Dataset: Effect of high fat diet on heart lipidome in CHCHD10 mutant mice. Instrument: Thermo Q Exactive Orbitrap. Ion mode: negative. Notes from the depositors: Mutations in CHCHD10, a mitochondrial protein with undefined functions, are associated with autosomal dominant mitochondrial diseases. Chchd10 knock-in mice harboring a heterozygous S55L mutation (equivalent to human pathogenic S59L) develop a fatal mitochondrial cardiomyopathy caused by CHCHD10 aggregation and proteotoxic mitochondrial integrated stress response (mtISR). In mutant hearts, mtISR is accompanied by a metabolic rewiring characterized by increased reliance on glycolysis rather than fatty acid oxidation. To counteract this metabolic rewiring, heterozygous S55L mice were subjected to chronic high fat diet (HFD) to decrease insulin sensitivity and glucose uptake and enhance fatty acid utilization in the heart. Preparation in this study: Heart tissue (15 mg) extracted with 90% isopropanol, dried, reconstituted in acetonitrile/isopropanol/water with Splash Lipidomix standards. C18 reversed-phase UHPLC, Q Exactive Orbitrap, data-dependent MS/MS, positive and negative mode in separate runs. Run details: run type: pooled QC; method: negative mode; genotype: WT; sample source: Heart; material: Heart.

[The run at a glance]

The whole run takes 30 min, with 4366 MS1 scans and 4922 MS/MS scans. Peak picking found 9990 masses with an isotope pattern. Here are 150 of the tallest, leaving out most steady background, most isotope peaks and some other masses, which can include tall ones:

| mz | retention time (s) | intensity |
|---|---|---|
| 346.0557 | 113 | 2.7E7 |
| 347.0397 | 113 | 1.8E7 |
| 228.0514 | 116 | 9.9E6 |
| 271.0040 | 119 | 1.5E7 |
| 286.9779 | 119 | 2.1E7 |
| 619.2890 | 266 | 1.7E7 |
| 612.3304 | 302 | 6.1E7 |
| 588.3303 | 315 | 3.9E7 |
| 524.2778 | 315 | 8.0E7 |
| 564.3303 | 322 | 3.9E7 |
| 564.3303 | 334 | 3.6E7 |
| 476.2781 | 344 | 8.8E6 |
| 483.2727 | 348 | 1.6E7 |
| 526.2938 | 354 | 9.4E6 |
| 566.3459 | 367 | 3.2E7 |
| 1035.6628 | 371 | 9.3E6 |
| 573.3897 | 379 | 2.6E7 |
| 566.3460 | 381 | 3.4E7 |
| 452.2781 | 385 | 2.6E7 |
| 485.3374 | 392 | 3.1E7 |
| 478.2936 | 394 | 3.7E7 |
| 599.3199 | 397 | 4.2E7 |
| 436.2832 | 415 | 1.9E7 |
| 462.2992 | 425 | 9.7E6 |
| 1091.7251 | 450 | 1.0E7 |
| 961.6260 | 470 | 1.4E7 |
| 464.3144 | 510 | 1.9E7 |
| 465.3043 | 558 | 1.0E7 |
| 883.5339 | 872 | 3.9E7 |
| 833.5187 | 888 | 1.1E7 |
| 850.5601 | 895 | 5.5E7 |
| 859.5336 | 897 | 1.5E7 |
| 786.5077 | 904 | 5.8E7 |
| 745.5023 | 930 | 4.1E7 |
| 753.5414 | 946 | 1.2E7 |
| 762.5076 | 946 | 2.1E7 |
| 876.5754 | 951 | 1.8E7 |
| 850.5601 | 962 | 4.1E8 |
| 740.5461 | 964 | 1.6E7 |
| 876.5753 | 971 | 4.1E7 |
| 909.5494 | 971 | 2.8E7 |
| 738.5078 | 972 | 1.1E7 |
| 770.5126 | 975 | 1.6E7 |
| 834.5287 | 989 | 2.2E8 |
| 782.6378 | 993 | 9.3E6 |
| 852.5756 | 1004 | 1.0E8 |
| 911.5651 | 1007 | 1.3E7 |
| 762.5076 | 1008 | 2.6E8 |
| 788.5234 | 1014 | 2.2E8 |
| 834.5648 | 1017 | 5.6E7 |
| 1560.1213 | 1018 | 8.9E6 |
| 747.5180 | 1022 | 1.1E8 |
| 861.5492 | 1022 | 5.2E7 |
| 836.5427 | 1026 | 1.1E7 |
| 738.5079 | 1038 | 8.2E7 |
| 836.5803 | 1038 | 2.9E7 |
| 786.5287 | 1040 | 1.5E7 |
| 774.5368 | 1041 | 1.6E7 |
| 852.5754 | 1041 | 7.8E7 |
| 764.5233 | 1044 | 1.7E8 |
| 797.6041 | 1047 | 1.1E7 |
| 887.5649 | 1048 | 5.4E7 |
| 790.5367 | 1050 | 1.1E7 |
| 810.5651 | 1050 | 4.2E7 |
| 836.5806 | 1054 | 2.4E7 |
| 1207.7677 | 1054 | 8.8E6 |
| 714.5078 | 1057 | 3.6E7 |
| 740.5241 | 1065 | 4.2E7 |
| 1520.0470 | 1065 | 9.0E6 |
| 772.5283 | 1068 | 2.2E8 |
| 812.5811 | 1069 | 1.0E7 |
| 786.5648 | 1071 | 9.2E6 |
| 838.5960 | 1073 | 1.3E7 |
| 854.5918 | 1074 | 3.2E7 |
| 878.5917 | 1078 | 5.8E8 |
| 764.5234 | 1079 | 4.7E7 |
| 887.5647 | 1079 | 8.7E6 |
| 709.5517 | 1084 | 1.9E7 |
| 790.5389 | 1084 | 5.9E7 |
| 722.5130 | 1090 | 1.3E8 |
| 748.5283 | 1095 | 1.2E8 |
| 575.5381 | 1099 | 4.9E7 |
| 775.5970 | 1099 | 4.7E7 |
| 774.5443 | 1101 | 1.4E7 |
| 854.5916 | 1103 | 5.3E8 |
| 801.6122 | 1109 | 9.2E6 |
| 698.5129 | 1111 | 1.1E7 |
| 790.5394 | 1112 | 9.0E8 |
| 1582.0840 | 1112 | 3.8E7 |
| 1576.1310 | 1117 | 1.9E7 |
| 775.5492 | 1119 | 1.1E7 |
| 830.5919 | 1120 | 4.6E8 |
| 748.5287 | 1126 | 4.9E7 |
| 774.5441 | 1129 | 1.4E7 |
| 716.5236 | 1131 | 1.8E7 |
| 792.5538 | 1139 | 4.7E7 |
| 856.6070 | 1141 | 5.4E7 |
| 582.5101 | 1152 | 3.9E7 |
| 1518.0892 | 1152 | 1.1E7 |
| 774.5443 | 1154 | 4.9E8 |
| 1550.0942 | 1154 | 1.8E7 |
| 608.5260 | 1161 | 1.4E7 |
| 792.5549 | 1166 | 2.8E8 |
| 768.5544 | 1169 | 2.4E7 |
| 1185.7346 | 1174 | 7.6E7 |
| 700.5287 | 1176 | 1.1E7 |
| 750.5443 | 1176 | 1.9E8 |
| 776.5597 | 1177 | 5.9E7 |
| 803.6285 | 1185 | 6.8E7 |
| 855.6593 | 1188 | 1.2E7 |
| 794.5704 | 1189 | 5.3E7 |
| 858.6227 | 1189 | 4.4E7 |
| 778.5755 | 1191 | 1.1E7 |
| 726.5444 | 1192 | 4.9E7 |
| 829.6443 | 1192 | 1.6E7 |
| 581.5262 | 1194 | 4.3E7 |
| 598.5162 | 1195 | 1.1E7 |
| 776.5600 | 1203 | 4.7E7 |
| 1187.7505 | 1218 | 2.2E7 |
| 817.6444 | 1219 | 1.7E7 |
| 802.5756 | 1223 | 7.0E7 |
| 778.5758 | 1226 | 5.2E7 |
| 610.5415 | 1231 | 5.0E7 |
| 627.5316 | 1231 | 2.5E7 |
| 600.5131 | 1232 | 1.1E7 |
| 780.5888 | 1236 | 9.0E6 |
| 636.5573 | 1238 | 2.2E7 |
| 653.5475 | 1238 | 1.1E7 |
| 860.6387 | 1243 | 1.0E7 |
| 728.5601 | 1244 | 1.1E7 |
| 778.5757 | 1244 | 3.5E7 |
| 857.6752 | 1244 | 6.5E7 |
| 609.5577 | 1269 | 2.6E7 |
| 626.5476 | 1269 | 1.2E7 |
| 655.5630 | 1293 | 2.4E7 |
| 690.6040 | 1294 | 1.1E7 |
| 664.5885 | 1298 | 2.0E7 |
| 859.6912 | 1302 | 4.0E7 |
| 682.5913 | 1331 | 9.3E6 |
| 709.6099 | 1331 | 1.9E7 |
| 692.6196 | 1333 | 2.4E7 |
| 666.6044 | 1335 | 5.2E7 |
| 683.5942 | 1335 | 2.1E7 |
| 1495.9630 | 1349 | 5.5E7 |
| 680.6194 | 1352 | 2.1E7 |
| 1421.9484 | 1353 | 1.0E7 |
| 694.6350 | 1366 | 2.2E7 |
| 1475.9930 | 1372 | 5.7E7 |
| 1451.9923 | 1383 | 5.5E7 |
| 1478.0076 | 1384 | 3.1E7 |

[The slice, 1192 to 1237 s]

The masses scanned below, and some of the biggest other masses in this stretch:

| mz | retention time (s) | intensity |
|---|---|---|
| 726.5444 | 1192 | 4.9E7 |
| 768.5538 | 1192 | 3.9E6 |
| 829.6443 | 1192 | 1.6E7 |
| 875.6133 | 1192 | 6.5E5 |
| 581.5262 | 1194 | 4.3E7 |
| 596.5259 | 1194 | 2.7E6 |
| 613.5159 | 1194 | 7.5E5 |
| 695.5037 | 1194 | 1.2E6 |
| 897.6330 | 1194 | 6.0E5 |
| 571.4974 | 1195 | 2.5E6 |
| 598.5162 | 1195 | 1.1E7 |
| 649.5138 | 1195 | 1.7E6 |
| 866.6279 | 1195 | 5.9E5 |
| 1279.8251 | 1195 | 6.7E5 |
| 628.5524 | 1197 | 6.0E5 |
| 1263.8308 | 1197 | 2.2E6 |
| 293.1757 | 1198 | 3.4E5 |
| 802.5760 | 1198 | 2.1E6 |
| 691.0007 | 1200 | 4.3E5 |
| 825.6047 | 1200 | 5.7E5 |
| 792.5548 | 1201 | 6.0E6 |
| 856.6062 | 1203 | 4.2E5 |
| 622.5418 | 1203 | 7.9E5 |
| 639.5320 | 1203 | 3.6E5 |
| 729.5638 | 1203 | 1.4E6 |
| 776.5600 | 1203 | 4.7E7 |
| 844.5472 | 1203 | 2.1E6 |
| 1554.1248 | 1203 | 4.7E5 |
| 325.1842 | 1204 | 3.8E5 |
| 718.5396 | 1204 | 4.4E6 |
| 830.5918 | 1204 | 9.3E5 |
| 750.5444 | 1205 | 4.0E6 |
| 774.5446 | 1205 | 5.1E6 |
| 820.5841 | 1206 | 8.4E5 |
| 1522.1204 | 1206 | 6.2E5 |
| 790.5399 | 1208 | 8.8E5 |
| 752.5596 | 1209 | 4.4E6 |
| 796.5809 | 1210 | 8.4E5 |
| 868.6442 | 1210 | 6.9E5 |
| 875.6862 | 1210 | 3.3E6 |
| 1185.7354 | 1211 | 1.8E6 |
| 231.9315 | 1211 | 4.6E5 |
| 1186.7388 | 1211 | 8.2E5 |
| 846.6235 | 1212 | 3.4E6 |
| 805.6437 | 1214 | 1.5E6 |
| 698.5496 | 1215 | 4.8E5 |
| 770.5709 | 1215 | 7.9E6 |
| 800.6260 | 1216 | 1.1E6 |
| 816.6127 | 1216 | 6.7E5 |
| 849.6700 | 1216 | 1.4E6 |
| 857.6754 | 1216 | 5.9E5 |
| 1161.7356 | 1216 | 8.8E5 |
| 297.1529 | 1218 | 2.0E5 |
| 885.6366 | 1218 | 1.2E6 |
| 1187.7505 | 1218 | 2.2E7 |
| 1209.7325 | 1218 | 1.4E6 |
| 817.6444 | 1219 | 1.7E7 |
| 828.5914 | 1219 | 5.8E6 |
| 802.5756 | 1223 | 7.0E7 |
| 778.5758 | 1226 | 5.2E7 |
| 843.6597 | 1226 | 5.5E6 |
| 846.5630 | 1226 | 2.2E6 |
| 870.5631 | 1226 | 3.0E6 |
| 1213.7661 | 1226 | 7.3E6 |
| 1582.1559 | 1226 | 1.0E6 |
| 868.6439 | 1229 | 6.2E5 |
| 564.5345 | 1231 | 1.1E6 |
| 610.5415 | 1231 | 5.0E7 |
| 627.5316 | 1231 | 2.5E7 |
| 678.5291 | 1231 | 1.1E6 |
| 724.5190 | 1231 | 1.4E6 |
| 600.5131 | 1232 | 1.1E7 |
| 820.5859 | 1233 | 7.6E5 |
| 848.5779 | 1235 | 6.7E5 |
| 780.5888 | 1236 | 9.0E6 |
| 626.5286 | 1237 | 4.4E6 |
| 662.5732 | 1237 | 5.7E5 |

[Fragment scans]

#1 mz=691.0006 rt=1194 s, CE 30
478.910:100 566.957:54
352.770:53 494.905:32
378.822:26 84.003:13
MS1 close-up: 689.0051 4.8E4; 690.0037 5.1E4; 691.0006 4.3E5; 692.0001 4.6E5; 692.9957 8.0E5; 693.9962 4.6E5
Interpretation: Likely inorganic or metal-containing ion. Estimated probability 0.80.

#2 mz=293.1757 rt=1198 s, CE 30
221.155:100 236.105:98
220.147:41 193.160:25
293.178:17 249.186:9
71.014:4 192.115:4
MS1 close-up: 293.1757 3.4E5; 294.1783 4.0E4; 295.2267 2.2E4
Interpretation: [M-H]- of C17H26O4; probably CC(C)(C)C1=CC(O)(CCC(=O)O)C=C(C(C)(C)C)C1=O or a near isomer. Estimated probability 0.82. Class: Prenol lipids.
Peak assignments: 71.014 C3H3O2- | 193.160 C13H21O- (loss of C4H4O3) | 220.147 C14H20O2-• | 221.155 C14H21O2- (loss of C3H4O2) | 236.105 C13H16O4-• | 249.186 C16H25O2- (loss of CO2) | 293.178 C17H25O4- precursor
Ranked candidates for C17H26O4 [M-H]-: 46% CC(C)(C)C1=CC(O)(CCC(=O)O)C=C(C(C)(C)C)C1=O | 54% other

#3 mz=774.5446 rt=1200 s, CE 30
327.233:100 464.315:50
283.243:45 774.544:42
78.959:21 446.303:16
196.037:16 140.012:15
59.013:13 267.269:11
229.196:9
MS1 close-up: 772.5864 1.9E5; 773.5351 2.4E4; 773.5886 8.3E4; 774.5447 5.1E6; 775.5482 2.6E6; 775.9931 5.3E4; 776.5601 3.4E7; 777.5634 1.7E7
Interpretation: Tentatively the lipid PE O-40:7 (C45H78NO7P, [M-H]-). Estimated probability 0.58.
Peak assignments: 59.013 C2H3O2- | 78.959 O3P- | 140.012 C2H7NO4P- | 196.037 C5H11NO5P- | 229.196 C17H25- | 267.269 C18H35O- | 283.243 C21H31- | 327.233 C22H31O2- | 446.303 C23H45NO5P- | 464.315 C23H47NO6P- | 774.544 C45H77NO7P- precursor

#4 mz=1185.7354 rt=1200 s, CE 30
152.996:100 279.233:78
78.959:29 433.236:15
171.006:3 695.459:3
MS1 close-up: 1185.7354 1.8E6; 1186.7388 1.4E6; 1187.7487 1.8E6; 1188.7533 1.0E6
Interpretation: C63H111O16P2-; most likely C63H112O16P2 as [M-H]-. No structure assigned. Estimated probability 0.74. Class: Glycerophospholipids.
Peak assignments: 78.959 O3P- | 152.996 C3H6O5P- | 279.233 C18H31O2- | 433.236 C21H38O7P-
Ranked candidates for C63H112O16P2 [M-H]-: 43% CCCCCC=CCC=CCCCCCCCC(=O)OCC(O)COP(=O)(O)OCC(O)COP(=O)(O)OCC(COC(=O)CCCCCCCC=CCC=CCCCCC)OC(=O)CCCCCCCC=CCC=CCCCCC | 15% 1,2,2'-trilinoleoyl-,1'-monolysocardiolipin, CCCCCC=CCC=CCCCCCCCC(=O)OCC(COP(=O)(O)OCC(O)COP(=O)(O)OCC(CO)OC(=O)CCCCCCCC=CCC=CCCCCC)OC(=O)CCCCCCCC=CCC=CCCCCC | 42% other

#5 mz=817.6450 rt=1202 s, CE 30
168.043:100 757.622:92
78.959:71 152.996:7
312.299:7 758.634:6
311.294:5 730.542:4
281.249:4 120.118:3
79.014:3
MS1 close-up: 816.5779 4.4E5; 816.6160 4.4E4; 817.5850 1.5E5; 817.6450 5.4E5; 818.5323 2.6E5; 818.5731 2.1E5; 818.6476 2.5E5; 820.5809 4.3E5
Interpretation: SM 39:1;O2, C44H89N2O6P, [M+HCOO]-; sphingomyelin by its class-specific fragments.
Peak assignments: 78.959 O3P- | 152.996 C3H6O5P- | 168.043 C4H11NO4P- | 757.622 C43H86N2O6P- (loss of C2H4O2)

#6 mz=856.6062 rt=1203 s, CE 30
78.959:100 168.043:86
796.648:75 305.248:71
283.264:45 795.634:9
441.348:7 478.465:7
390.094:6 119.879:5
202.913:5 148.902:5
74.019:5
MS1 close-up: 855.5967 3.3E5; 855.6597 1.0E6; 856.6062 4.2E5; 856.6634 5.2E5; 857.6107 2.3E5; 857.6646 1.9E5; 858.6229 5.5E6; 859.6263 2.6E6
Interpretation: Probably PC 38:3, C46H86NO8P, as [M+HCOO]-. Estimated probability 0.83. The spectrum may be mixed.
Peak assignments: 78.959 O3P- | 168.043 C4H11NO4P- | 283.264 C18H35O2- | 305.248 C20H33O2-

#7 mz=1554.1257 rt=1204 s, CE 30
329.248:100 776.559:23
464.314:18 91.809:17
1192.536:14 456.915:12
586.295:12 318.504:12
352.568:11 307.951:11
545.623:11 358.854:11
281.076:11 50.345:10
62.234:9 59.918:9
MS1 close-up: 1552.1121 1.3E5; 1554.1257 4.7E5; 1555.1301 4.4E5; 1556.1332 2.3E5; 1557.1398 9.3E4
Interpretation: Ion formula C90H159N2O14P2-; adduct and structure open. Estimated probability 0.91. Class: Glycerophospholipids. Another ion of the same compound would help confirm this.
Peak assignments: 281.076 C5H18N2O9P- | 329.248 C22H33O2- | 464.314 C23H47NO6P-

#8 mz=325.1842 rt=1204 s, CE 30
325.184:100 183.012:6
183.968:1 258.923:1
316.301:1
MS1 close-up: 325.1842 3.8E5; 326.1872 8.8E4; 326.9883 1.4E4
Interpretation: Ion formula probably C18H29O3S-. Estimated probability 0.54.
Peak assignments: 183.012 C8H7O3S- (loss of C10H22) | 325.184 C18H29O3S- precursor

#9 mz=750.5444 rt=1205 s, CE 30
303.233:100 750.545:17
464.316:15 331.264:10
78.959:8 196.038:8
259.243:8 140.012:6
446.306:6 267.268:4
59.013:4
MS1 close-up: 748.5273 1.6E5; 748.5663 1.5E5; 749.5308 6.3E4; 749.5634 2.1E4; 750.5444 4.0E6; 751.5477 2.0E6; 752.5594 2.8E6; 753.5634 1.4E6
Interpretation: C43H77NO7P-; most likely C43H78NO7P as [M-H]-. No structure assigned. Estimated probability 0.99. Class: Glycerophospholipids.
Peak assignments: 78.959 O3P- | 140.012 C2H7NO4P- | 196.038 C5H11NO5P- | 259.243 C19H31- | 303.233 C20H31O2- | 331.264 C22H35O2- | 750.545 C43H77NO7P- precursor

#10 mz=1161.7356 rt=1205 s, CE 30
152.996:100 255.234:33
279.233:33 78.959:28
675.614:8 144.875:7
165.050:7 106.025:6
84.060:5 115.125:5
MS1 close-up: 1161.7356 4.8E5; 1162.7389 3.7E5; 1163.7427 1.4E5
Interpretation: Ion formula probably C61H111O16P2-. Estimated probability 0.56. Class: Glycerophospholipids.
Peak assignments: 78.959 O3P- | 152.996 C3H6O5P- | 255.234 C16H31O2- | 279.233 C18H31O2-
Ranked candidates for C61H112O16P2 [M-H]-: 6% CCCCCC=CCC=CCCCCCCCC(=O)OCC(O)COP(=O)(O)OCC(O)COP(=O)(O)OCC(COC(=O)CCCCCCCCCCCCCCC)OC(=O)CCCCCCCC=CCC=CCCCCC | 4% CCCCCC=CCC=CCCCCCCCC(=O)OCC(O)COP(=O)(O)OCC(O)COP(=O)(O)OCC(COC(=O)CCCCCCCC=CCC=CCCCCC)OC(=O)CCCCCCCCCCCCCCC | 90% other

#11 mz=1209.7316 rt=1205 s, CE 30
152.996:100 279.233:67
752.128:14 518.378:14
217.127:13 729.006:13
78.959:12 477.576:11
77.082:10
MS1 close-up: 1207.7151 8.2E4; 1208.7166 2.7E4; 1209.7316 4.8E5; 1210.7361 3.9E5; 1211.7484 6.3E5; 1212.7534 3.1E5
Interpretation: Ion formula probably C65H111O16P2-. Estimated probability 0.59. Class: Glycerophospholipids.
Peak assignments: 78.959 O3P- | 152.996 C3H6O5P- | 279.233 C18H31O2-
Ranked candidates for C65H112O16P2 [M-H]-: 7% CCC=CCC=CCC=CCC=CCC=CCCCC(=O)OCC(O)COP(=O)(O)OCC(O)COP(=O)(O)OCC(COC(=O)CCCCCCCC=CCC=CCCCCC)OC(=O)CCCCCCCC=CCCCCCCCC | 6% CCCCCC=CCC=CCC=CCC=CCCCC(=O)OC(COC(=O)CCCCCCCC=CCC=CCCCCC)COP(=O)(O)OCC(O)COP(=O)(O)OCC(O)COC(=O)CCCCCCCC=CCC=CCCCCC | 87% other

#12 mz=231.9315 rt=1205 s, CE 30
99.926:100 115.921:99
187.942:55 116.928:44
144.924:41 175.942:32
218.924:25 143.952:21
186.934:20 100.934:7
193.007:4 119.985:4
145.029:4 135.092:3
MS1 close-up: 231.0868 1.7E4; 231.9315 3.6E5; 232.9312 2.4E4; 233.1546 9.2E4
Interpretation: Likely inorganic or metal-containing ion. Estimated probability 0.80.

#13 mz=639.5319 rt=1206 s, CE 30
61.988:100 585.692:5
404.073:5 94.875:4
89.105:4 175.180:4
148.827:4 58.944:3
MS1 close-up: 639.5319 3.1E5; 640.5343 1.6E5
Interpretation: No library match. Formula candidates: C37H71N2O6-, score 0.37.

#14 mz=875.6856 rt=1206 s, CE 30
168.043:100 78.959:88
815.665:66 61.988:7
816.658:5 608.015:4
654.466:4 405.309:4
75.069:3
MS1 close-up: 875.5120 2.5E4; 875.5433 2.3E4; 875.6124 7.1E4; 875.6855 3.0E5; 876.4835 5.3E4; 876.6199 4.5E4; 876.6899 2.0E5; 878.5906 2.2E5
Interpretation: Probably SM 42:1;O3, C47H95N2O7P, as [M+HCOO]-. Estimated probability 0.82.
Peak assignments: 78.959 O3P- | 168.043 C4H11NO4P- | 815.665 C46H92N2O7P- (loss of C2H4O2)

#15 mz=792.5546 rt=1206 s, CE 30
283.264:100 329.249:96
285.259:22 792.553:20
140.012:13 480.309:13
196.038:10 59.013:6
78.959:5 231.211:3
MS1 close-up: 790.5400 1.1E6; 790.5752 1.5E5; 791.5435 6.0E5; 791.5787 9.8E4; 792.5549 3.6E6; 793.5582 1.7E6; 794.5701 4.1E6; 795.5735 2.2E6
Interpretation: phosphatidylethanolamine; PE 18:0_22:5; C45H80NO8P; [M-H]-.
Peak assignments: 59.013 C2H3O2- | 78.959 O3P- | 140.012 C2H7NO4P- | 196.038 C5H11NO5P- | 283.264 C18H35O2- | 285.259 C21H33- | 329.249 C22H33O2- | 480.309 C23H47NO7P- | 792.553 C45H79NO8P- precursor

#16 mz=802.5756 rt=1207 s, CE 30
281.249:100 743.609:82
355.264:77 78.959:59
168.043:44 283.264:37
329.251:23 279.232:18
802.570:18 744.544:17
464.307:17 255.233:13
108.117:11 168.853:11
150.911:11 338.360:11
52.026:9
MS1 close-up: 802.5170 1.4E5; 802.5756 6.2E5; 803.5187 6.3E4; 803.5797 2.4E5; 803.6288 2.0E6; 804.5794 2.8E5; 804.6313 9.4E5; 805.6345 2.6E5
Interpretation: C47H81NO7P-; most likely C47H82NO7P as [M-H]-. No structure assigned. Estimated probability 0.91. Class: Glycerophospholipids. A better scan would help confirm this.
Peak assignments: 78.959 O3P- | 168.043 C4H11NO4P- | 255.233 C16H31O2- | 279.232 C18H31O2- | 281.249 C18H33O2- | 283.264 C18H35O2- | 355.264 C24H35O2- | 464.307 C27H45O4P-• | 744.544 C45H77O6P-• | 802.570 C47H81NO7P- precursor

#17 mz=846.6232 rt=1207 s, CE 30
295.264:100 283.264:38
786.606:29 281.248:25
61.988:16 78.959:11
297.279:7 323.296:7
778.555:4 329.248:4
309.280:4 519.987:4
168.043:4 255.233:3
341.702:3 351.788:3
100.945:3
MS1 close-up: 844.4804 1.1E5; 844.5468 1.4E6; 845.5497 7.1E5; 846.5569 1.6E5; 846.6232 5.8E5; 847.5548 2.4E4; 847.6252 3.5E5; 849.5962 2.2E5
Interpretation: Fragments are those of a phosphatidylcholine. Mass fits PC 18:0_19:1, C45H88NO8P, as [M+HCOO]-.
Peak assignments: 78.959 O3P- | 281.248 C18H33O2- | 283.264 C18H35O2- | 295.264 C19H35O2- | 297.279 C19H37O2- | 323.296 C21H39O2-

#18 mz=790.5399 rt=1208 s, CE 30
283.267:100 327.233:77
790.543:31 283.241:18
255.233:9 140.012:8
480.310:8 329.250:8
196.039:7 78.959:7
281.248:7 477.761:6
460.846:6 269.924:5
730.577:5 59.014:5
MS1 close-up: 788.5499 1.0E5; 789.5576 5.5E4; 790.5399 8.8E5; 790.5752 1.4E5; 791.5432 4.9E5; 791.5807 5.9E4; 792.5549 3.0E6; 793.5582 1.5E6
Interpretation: Ion formula C45H77NO8P-; adduct and structure open.

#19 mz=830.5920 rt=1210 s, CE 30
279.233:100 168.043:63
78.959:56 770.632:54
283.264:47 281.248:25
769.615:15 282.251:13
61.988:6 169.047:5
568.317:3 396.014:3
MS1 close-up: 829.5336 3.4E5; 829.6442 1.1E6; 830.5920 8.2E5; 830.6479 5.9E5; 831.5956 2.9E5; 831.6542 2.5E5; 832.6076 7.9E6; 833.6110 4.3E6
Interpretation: C45H85NO10P-; most likely C44H84NO8P as [M+HCOO]-. No structure assigned. Estimated probability 0.95. Class: Glycerophospholipids.
Peak assignments: 78.959 O3P- | 168.043 C4H11NO4P- | 279.233 C18H31O2- | 281.248 C18H33O2- | 283.264 C18H35O2-

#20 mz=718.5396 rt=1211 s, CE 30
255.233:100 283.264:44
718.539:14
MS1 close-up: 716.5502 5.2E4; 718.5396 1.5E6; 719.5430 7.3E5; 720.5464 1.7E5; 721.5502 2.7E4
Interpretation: [M-H]- of PE 16:0_18:0, C39H78NO8P (rule-based lipid annotation).
Peak assignments: 255.233 C16H31O2- | 283.264 C18H35O2- | 718.539 C39H77NO8P- precursor

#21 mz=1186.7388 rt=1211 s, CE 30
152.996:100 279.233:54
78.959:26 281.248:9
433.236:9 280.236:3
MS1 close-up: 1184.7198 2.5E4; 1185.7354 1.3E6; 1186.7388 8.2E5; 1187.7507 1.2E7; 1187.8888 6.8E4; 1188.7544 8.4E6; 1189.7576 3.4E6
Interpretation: Ion formula probably C63H111O16P2-. The selected precursor is its M+1 isotope peak. Estimated probability 0.73.

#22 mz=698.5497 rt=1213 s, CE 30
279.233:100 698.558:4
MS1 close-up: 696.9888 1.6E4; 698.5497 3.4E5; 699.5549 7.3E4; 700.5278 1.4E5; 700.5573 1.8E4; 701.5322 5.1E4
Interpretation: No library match. Formula candidates: C40H77NO6P-, score 0.77. If right, neutral C40H78NO6P, [M-H]-.

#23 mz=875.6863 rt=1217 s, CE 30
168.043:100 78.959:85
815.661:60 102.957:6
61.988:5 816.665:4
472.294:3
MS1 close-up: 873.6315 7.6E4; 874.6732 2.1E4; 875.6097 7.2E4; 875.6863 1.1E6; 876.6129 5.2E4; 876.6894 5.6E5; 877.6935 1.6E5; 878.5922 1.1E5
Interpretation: Probably SM 42:1;O3, C47H95N2O7P, as [M+HCOO]-. Estimated probability 0.82.
Peak assignments: 78.959 O3P- | 168.043 C4H11NO4P-

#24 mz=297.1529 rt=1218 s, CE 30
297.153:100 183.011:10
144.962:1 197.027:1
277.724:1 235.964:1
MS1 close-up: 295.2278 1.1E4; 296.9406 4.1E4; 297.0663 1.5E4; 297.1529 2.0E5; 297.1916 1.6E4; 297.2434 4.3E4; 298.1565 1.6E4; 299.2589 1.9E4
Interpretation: [M-H]- of C16H26O3S; probably C10-LAS, CCCCCCC(CCC)c1ccc(S(=O)(=O)O)cc1 or a near isomer. Estimated probability 0.82.
Peak assignments: 183.011 C8H7O3S- (loss of C8H18) | 197.027 C9H9O3S- (loss of C7H16) | 297.153 C16H25O3S- precursor
Ranked candidates for C16H26O3S [M-H]-: 35% C10-LAS, CCCCCCC(CCC)c1ccc(S(=O)(=O)O)cc1 | 10% 4-decan-3-ylbenzenesulfonic acid, CCCCCCCC(CC)c1ccc(S(=O)(=O)O)cc1 | 3% 4-decan-5-ylbenzenesulfonic acid, CCCCCC(CCCC)c1ccc(S(=O)(=O)O)cc1 | 3% 4-decylbenzenesulfonic acid, CCCCCCCCCCc1ccc(S(=O)(=O)O)cc1 | 49% other

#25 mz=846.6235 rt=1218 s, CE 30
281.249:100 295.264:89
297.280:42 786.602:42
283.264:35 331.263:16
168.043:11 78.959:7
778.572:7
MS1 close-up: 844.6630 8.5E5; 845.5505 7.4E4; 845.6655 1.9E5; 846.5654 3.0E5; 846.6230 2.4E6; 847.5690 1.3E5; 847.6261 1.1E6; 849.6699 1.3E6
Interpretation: Fragments are those of a phosphatidylcholine. Mass fits PC 37:1, C45H88NO8P, as [M+HCOO]-.
Peak assignments: 78.959 O3P- | 168.043 C4H11NO4P- | 281.249 C18H33O2- | 283.264 C18H35O2- | 295.264 C19H35O2- | 297.280 C19H37O2- | 786.602 C44H85NO8P- (loss of C2H4O2)

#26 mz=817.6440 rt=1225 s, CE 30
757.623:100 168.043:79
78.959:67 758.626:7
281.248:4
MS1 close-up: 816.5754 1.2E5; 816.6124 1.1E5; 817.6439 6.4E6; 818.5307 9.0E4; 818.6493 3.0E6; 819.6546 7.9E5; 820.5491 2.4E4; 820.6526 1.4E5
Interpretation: [M+HCOO]- of SM 39:1;O2, C44H89N2O6P (rule-based lipid annotation).
Peak assignments: 78.959 O3P- | 168.043 C4H11NO4P- | 757.623 C43H86N2O6P- (loss of C2H4O2)

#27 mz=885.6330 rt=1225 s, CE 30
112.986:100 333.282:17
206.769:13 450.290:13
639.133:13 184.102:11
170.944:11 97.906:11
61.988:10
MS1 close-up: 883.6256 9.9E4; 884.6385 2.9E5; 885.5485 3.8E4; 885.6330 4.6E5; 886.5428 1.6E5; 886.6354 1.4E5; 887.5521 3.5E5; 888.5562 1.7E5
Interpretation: Ion formula C46H91N2NaO10P-; adduct and structure open. Another ion of the same compound would help confirm this. Estimated probability 0.96.
Peak assignments: 112.986 C2H2NaO4-

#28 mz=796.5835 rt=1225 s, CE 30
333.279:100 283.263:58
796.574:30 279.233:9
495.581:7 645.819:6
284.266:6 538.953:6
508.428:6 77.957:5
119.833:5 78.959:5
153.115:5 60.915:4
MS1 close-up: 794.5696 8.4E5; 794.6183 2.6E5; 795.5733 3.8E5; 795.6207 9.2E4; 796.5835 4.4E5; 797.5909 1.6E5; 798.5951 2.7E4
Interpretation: C45H83NO8P-; most likely C45H84NO8P as [M-H]-. No structure assigned. Estimated probability 0.95. Class: Glycerophospholipids.
Peak assignments: 78.959 O3P- | 279.233 C18H31O2- | 283.263 C18H35O2- | 333.279 C22H37O2-

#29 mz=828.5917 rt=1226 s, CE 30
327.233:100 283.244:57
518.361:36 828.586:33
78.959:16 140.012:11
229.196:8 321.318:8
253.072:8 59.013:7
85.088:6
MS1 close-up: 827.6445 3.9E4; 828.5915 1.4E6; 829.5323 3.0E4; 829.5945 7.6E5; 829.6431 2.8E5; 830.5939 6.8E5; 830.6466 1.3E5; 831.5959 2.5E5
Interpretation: Ion formula C49H83NO7P-; adduct and structure open. Estimated probability 0.98. Class: Glycerophospholipids.
Peak assignments: 59.013 C2H3O2- | 78.959 O3P- | 140.012 C2H7NO4P- | 229.196 C17H25- | 283.244 C21H31- | 327.233 C22H31O2- | 518.361 C27H53NO6P- | 828.586 C49H83NO7P- precursor

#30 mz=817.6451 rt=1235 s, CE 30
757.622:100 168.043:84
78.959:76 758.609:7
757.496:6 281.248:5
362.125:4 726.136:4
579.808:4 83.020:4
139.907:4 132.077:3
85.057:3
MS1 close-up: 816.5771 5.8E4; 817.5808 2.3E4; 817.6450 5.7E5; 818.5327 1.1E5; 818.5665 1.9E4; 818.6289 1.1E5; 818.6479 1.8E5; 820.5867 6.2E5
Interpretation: Level 3: SM 39:1;O2 | C44H89N2O6P | [M+HCOO]-.
Peak assignments: 78.959 O3P- | 168.043 C4H11NO4P- | 281.248 C18H33O2- | 757.622 C43H86N2O6P- (loss of C2H4O2)

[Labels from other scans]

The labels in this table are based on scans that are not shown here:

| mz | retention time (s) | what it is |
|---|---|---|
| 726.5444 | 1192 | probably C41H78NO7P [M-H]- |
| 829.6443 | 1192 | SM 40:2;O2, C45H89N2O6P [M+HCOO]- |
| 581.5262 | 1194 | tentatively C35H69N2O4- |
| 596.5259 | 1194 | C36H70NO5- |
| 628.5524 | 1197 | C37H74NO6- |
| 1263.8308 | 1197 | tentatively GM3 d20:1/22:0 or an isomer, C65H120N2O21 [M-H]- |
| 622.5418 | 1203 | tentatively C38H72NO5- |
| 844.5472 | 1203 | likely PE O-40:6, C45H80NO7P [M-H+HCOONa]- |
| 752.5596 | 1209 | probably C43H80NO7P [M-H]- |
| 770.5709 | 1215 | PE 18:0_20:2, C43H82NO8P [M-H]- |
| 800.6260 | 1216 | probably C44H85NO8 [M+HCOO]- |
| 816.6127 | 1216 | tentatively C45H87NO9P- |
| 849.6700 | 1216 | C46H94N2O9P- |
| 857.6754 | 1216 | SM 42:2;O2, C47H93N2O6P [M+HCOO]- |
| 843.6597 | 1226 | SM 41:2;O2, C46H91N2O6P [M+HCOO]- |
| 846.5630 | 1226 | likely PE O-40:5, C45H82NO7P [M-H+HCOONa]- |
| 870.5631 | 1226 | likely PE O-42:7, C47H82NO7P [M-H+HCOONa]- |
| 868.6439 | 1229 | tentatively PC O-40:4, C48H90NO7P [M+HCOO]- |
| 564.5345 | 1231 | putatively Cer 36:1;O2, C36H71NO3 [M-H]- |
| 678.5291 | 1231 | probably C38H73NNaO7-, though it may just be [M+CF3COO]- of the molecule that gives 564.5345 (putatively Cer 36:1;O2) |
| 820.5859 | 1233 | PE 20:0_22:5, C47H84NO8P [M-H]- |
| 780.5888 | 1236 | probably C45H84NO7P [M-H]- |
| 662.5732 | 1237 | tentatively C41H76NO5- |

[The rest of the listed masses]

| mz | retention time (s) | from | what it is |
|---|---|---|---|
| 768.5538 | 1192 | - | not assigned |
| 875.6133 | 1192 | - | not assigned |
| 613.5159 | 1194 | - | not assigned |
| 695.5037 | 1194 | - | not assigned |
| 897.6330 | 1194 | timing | probably [M+HCOO+HCOONa]- of the molecule that gives 829.6443 (SM 40:2;O2) |
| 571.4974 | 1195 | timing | probably [M+Cl]- of the molecule that gives 581.5262 (tentatively C34H68N2O2) |
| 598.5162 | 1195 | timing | probably [M+NO3]- of the molecule that gives 581.5262 (tentatively C34H68N2O2) |
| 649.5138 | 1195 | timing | probably [M+HCOO+HCOONa]- of the molecule that gives 581.5262 (tentatively C34H68N2O2) |
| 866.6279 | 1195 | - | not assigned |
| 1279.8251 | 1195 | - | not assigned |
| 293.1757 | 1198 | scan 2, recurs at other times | likely CC(C)(C)C1=CC(O)(CCC(=O)O)C=C(C(C)(C)C)C1=O or an isomer, C17H26O4 [M-H]-, usually a lab contaminant (perhaps background, or a peak's tail) |
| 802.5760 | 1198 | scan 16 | probably C47H82NO7P [M-H]- |
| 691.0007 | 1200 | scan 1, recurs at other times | probably an inorganic or metal-containing ion (perhaps background, or a peak's tail) |
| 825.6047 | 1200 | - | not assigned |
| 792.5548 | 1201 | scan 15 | PE 18:0_22:5, C45H80NO8P [M-H]- |
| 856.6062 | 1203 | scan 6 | likely PC 38:3, C46H86NO8P [M+HCOO]- (the spectrum may be mixed) |
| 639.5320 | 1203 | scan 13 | not assigned |
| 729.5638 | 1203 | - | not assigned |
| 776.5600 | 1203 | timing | probably [M-H]- of the molecule that gives 844.5472 (likely PE O-40:6) |
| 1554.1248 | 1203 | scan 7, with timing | probably [2M-H]- of the molecule that gives 844.5472 (likely PE O-40:6) |
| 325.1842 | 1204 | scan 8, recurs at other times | tentatively C18H29O3S- (perhaps background, or a peak's tail) |
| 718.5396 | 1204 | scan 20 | PE 16:0_18:0, C39H78NO8P [M-H]- |
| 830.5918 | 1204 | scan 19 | probably C44H84NO8P [M+HCOO]- |
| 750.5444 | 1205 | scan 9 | probably C43H78NO7P [M-H]- |
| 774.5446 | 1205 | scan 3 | tentatively PE O-40:7, C45H78NO7P [M-H]- |
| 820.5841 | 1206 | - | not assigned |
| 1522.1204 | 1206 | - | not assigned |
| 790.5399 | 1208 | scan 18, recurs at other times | probably C45H77NO8P- (perhaps background, or a peak's tail) |
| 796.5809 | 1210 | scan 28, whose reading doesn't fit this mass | not assigned |
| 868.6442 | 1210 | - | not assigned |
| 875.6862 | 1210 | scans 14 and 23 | likely SM 42:1;O3, C47H95N2O7P [M+HCOO]- |
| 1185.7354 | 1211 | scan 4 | probably C63H112O16P2 [M-H]- |
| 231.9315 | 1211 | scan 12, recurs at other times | probably an inorganic or metal-containing ion (perhaps background, or a peak's tail) |
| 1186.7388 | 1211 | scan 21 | perhaps an isotope peak of C63H111O16P2- |
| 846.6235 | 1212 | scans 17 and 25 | PC 18:0_19:1, C45H88NO8P [M+HCOO]- |
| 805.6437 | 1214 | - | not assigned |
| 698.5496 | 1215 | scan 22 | not assigned |
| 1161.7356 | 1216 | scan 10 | tentatively C61H111O16P2- |
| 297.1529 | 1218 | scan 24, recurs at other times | likely C10-LAS or an isomer, C16H26O3S [M-H]-, usually a lab contaminant (perhaps background, or a peak's tail) |
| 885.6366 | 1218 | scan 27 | probably C46H91N2NaO10P- |
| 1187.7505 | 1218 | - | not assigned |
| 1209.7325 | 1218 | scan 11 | tentatively C65H111O16P2- |
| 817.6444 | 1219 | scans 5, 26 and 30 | SM 39:1;O2, C44H89N2O6P [M+HCOO]- |
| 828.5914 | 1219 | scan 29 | C49H83NO7P- |
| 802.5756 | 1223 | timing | probably [M-H]- of the molecule that gives 870.5631 (likely PE O-42:7) |
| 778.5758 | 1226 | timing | probably [M-H]- of the molecule that gives 846.5630 (likely PE O-40:5) |
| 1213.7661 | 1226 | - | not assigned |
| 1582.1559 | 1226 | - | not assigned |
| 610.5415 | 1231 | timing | probably [M+HCOO]- of the molecule that gives 564.5345 (putatively Cer 36:1;O2) |
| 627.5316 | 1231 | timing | probably [M+NO3]- of the molecule that gives 564.5345 (putatively Cer 36:1;O2) |
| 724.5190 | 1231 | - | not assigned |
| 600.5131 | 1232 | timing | probably [M+Cl]- of the molecule that gives 564.5345 (putatively Cer 36:1;O2) |
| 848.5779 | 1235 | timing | probably [M-H+HCOONa]- of the molecule that gives 780.5888 (C45H84NO7P) |
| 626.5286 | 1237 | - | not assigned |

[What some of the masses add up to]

- At 1192 s, 2 masses probably come from one molecule, SM 40:2;O2 (C45H89N2O6P): 829.6443 [M+HCOO]- and 897.6330 [M+HCOO+HCOONa]-.
- At 1194 s, 4 masses probably come from one molecule, C34H68N2O2: 581.5262 [M+HCOO]-, 571.4974 [M+Cl]-, 598.5162 [M+NO3]- and 649.5138 [M+HCOO+HCOONa]-.
- At 1203 s, 3 masses probably come from one molecule, likely PE O-40:6 (C45H80NO7P): 844.5472 [M-H+HCOONa]-, 776.5600 [M-H]- and 1554.1248 [2M-H]-.
- At 1226 s, 2 masses probably come from one molecule, likely PE O-42:7 (C47H82NO7P): 870.5631 [M-H+HCOONa]- and 802.5756 [M-H]-.
- At 1226 s, 2 masses probably come from one molecule, likely PE O-40:5 (C45H82NO7P): 846.5630 [M-H+HCOONa]- and 778.5758 [M-H]-.
- At 1231 s, 4 masses probably come from one molecule, putatively Cer 36:1;O2 (C36H71NO3): 564.5345 [M-H]-, 610.5415 [M+HCOO]-, 600.5131 [M+Cl]- and 627.5316 [M+NO3]-.
- At 1236 s, 2 masses probably come from one molecule, C45H84NO7P: 780.5888 [M-H]- and 848.5779 [M-H+HCOONa]-.